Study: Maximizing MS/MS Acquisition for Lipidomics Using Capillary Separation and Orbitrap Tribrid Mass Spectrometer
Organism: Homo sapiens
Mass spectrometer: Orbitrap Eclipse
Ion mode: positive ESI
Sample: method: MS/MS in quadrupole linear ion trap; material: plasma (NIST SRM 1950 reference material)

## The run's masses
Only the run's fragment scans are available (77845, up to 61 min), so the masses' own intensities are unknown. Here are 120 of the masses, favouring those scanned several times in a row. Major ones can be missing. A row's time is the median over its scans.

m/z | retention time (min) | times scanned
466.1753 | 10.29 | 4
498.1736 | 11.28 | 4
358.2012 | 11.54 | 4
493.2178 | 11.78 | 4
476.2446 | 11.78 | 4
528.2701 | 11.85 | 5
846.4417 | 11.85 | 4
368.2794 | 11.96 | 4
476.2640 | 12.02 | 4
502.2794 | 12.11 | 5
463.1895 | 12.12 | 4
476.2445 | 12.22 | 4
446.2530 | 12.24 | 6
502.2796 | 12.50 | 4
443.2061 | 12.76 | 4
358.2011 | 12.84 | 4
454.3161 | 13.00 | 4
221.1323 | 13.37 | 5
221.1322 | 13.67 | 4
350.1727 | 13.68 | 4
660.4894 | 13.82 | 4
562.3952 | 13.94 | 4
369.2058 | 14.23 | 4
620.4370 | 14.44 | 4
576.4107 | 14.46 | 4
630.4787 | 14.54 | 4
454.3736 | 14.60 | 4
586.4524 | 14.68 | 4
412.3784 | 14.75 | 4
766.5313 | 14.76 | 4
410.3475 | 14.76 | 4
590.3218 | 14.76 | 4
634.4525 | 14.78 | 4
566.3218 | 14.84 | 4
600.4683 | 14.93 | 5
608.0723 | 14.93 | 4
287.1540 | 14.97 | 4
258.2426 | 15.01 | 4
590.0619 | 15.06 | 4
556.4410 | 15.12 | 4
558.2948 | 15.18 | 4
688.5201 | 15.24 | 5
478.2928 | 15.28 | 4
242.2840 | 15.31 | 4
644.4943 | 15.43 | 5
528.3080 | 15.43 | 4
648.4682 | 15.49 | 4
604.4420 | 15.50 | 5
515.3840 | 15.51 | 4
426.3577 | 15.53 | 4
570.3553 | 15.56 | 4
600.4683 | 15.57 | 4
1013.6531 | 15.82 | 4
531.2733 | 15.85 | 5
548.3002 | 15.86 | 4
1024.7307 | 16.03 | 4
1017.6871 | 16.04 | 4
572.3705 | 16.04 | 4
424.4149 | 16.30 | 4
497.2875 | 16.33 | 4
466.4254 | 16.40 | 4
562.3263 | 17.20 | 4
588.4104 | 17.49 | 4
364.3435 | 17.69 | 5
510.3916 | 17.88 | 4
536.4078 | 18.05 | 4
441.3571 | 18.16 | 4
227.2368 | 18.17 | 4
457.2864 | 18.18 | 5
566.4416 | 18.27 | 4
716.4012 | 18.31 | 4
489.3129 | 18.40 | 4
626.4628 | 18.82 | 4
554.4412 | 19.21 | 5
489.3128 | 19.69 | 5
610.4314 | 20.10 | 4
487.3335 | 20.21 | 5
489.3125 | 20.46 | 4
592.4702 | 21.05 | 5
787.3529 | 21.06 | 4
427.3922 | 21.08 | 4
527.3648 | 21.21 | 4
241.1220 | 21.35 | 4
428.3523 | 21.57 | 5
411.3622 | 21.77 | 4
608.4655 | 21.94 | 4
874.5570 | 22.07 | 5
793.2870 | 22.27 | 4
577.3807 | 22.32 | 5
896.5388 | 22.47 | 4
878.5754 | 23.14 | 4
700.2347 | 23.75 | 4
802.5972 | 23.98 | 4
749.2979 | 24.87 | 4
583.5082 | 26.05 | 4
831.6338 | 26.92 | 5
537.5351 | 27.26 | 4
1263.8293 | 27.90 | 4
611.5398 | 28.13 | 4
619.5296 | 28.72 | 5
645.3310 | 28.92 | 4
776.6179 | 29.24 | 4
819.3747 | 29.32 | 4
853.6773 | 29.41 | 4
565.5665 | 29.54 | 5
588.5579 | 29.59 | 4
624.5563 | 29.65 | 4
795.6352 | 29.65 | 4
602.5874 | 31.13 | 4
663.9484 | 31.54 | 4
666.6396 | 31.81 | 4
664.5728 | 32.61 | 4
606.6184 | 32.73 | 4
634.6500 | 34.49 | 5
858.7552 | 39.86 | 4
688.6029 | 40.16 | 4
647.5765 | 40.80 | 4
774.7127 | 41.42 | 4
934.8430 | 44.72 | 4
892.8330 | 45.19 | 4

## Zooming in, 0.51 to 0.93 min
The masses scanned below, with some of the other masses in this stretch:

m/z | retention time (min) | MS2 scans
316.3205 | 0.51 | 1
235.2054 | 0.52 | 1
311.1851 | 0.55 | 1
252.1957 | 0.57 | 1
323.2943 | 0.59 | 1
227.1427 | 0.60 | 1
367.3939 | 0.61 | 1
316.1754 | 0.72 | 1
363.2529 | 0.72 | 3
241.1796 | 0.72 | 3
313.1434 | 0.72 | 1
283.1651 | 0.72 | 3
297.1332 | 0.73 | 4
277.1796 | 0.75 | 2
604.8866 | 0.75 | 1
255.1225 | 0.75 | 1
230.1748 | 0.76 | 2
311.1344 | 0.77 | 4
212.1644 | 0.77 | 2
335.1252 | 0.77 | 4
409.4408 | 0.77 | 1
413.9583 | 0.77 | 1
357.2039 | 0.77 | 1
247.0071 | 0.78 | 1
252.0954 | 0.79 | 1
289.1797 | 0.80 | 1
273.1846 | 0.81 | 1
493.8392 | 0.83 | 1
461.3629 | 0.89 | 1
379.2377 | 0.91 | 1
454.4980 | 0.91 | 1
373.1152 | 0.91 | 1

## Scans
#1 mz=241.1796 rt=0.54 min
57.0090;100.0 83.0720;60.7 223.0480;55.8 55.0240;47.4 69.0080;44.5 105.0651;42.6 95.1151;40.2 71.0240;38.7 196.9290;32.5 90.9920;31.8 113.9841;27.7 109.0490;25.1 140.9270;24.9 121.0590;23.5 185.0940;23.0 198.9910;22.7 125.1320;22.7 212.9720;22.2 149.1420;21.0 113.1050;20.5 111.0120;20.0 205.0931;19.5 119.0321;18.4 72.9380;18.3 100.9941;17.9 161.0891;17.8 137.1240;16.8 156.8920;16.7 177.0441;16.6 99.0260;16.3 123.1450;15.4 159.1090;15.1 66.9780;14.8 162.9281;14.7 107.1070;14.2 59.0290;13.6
Unassigned.

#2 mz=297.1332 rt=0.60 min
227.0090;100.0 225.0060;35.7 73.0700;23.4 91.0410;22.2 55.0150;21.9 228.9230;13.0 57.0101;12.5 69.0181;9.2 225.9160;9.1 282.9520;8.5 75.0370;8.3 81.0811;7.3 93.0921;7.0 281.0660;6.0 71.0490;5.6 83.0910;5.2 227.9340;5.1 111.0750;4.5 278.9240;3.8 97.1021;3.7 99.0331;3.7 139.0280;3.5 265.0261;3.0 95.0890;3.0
Tentative composition C15H21O6+. The call may need more than this one scan. Much of the strong signal is not assigned to this ion.

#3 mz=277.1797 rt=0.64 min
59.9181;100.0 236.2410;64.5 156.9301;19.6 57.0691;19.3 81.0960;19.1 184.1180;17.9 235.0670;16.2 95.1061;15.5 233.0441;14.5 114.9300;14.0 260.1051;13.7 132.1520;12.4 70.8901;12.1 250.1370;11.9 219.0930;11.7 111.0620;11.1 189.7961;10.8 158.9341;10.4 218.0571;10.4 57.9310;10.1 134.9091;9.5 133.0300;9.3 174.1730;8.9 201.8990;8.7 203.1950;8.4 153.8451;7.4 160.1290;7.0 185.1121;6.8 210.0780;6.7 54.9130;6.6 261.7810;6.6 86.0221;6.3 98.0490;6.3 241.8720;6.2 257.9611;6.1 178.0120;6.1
Tentative composition C17H25O3+. Much of the strong signal is not assigned to this ion.

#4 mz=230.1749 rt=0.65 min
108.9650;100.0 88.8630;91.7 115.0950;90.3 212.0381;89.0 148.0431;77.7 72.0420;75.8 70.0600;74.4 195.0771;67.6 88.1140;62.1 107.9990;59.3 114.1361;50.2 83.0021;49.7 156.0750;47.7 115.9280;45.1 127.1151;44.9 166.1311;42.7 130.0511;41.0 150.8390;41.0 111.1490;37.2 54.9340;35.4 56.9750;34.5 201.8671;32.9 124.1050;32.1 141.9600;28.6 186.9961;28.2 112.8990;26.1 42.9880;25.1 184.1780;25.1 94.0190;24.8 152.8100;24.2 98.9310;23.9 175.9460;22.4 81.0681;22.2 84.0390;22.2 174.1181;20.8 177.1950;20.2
Tentative composition C12H24NO3+.

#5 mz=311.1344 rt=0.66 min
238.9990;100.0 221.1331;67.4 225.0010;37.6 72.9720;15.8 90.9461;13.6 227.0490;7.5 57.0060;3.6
Likely siloxane background ion. A better scan would help confirm this.

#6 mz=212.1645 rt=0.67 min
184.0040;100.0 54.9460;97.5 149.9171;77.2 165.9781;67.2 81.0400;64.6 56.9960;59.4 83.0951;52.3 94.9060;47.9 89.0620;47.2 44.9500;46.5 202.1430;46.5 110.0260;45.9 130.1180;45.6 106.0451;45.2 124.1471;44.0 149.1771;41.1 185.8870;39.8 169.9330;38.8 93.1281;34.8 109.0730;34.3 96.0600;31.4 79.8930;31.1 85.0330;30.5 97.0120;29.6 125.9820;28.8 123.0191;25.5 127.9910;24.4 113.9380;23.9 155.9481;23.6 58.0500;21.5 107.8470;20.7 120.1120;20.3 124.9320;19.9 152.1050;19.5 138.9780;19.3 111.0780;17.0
Tentative composition C12H22NO2+.

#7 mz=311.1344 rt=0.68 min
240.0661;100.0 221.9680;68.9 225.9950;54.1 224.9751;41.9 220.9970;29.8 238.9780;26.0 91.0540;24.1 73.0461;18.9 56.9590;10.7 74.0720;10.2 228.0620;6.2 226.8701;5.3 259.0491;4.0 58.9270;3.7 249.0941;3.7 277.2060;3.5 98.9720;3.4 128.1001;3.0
Likely siloxane background ion. A better scan would help confirm this.

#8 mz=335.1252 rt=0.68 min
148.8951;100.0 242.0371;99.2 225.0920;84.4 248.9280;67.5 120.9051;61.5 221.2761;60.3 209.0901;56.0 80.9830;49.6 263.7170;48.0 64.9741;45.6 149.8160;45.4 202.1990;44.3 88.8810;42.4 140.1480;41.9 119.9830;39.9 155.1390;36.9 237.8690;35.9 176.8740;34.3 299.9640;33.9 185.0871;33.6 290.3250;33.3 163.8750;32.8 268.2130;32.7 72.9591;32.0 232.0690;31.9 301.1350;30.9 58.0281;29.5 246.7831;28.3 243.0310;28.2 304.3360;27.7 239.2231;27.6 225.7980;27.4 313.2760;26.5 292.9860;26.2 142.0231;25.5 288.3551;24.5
Tentative composition C19H20NaO4+. Much of the strong signal is not assigned to this ion.

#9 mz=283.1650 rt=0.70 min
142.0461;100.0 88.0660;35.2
Tentative composition C14H23N2O4+. A better scan would help confirm this. Much of the strong signal is not assigned to this ion.

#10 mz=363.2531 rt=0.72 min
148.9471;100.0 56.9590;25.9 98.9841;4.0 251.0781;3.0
The ion is C22H35O4+. A better scan would help confirm this. Much of the strong signal is not assigned to this ion.

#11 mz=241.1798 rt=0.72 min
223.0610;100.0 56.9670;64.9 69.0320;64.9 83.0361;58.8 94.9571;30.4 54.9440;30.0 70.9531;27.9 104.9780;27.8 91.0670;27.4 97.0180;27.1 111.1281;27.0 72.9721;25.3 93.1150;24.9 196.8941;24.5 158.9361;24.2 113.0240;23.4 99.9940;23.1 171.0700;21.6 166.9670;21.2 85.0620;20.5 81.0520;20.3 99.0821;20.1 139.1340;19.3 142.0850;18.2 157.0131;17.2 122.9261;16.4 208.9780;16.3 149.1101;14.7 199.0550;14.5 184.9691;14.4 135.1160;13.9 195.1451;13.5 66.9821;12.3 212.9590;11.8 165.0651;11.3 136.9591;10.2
Unassigned.

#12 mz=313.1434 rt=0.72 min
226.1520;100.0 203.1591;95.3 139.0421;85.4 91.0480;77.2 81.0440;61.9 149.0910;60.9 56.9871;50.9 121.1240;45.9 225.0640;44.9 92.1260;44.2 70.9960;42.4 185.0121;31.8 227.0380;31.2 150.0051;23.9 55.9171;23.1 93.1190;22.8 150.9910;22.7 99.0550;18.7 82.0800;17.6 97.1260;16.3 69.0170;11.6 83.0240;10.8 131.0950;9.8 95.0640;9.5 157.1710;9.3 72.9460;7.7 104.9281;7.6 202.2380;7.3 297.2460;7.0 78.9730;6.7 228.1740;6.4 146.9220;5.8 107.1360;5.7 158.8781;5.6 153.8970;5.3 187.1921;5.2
Not annotated.

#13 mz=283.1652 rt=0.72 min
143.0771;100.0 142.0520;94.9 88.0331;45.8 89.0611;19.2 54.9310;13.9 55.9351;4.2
Tentative composition C14H23N2O4+. A better scan would help confirm this. Much of the strong signal is not assigned to this ion.

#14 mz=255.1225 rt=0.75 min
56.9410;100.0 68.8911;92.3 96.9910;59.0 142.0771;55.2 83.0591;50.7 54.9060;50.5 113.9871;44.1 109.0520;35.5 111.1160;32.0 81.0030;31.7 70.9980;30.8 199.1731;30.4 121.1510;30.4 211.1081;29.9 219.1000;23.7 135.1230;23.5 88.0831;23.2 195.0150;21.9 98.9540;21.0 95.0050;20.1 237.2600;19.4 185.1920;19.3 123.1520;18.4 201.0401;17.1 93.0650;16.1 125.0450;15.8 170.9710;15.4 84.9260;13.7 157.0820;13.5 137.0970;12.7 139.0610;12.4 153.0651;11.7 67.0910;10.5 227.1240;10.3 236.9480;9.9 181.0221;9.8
Losses from the precursor: 2 H2O to 219.1000.

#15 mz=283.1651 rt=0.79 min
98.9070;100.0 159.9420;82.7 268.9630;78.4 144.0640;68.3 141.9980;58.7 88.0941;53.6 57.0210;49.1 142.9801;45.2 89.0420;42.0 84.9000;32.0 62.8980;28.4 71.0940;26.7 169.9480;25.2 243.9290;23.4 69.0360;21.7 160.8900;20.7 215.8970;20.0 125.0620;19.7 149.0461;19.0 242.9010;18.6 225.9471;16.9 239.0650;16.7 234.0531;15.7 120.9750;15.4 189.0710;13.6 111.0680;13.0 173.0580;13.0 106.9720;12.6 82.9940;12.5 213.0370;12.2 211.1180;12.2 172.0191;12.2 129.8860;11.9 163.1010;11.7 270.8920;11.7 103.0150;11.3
Tentative composition C14H23N2O4+. A better scan would help confirm this. Much of the strong signal is not assigned to this ion.

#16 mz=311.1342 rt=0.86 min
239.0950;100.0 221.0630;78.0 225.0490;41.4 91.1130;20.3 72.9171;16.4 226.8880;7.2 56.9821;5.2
Likely siloxane background ion. A better scan would help confirm this.

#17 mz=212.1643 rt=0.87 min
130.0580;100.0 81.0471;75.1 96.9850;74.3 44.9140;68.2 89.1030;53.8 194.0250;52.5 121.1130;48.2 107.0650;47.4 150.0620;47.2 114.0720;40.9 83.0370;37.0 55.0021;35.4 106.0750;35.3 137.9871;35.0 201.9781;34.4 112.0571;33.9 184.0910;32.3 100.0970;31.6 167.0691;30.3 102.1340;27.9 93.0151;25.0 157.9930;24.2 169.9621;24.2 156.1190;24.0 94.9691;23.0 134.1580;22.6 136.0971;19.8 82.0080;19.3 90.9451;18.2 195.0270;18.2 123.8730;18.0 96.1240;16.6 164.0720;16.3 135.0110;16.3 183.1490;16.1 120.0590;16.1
Tentative composition C12H22NO2+.

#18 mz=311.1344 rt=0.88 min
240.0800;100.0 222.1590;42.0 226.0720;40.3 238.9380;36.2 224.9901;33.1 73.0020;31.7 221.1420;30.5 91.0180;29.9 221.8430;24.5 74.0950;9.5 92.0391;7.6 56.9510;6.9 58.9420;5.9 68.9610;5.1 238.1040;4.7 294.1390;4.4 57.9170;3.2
Likely siloxane background ion. A better scan would help confirm this.

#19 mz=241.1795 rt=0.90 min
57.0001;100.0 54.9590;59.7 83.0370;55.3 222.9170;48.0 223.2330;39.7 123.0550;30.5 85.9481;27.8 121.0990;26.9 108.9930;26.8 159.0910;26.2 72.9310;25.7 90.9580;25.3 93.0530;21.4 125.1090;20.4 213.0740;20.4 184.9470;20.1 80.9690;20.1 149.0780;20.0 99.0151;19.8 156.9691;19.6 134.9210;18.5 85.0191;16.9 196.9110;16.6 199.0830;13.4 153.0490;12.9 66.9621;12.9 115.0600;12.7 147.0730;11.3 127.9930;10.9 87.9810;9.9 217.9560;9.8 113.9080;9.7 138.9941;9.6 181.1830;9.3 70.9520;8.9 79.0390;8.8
Not annotated.

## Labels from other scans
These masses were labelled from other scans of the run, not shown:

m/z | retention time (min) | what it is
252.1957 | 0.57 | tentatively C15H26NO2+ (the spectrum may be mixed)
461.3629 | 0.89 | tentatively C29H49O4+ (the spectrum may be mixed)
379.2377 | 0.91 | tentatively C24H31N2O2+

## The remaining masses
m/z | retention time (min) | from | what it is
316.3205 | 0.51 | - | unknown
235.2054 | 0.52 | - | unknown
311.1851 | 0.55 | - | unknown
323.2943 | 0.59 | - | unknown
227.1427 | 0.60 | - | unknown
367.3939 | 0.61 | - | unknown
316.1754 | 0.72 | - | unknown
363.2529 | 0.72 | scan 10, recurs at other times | probably C22H35O4+ (the spectrum may be mixed) (perhaps background, or a peak's tail)
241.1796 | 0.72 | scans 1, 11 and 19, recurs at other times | unknown (perhaps background, or a peak's tail)
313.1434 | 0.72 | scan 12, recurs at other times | unknown (perhaps background, or a peak's tail)
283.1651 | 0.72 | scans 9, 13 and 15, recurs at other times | tentatively C14H23N2O4+ (the spectrum may be mixed) (perhaps background, or a peak's tail)
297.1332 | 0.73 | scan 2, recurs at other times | tentatively C15H21O6+ (the spectrum may be mixed) (perhaps background, or a peak's tail)
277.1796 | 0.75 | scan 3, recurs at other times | tentatively C17H25O3+ (the spectrum may be mixed) (perhaps background, or a peak's tail)
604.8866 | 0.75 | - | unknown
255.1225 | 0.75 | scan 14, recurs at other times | unknown (perhaps background, or a peak's tail)
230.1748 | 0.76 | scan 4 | tentatively C12H24NO3+
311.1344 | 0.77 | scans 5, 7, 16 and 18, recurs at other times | probably a siloxane background ion (perhaps background, or a peak's tail)
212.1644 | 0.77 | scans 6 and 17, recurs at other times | tentatively C12H22NO2+ (perhaps background, or a peak's tail)
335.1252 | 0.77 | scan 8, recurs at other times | tentatively C19H20NaO4+ (the spectrum may be mixed) (perhaps background, or a peak's tail)
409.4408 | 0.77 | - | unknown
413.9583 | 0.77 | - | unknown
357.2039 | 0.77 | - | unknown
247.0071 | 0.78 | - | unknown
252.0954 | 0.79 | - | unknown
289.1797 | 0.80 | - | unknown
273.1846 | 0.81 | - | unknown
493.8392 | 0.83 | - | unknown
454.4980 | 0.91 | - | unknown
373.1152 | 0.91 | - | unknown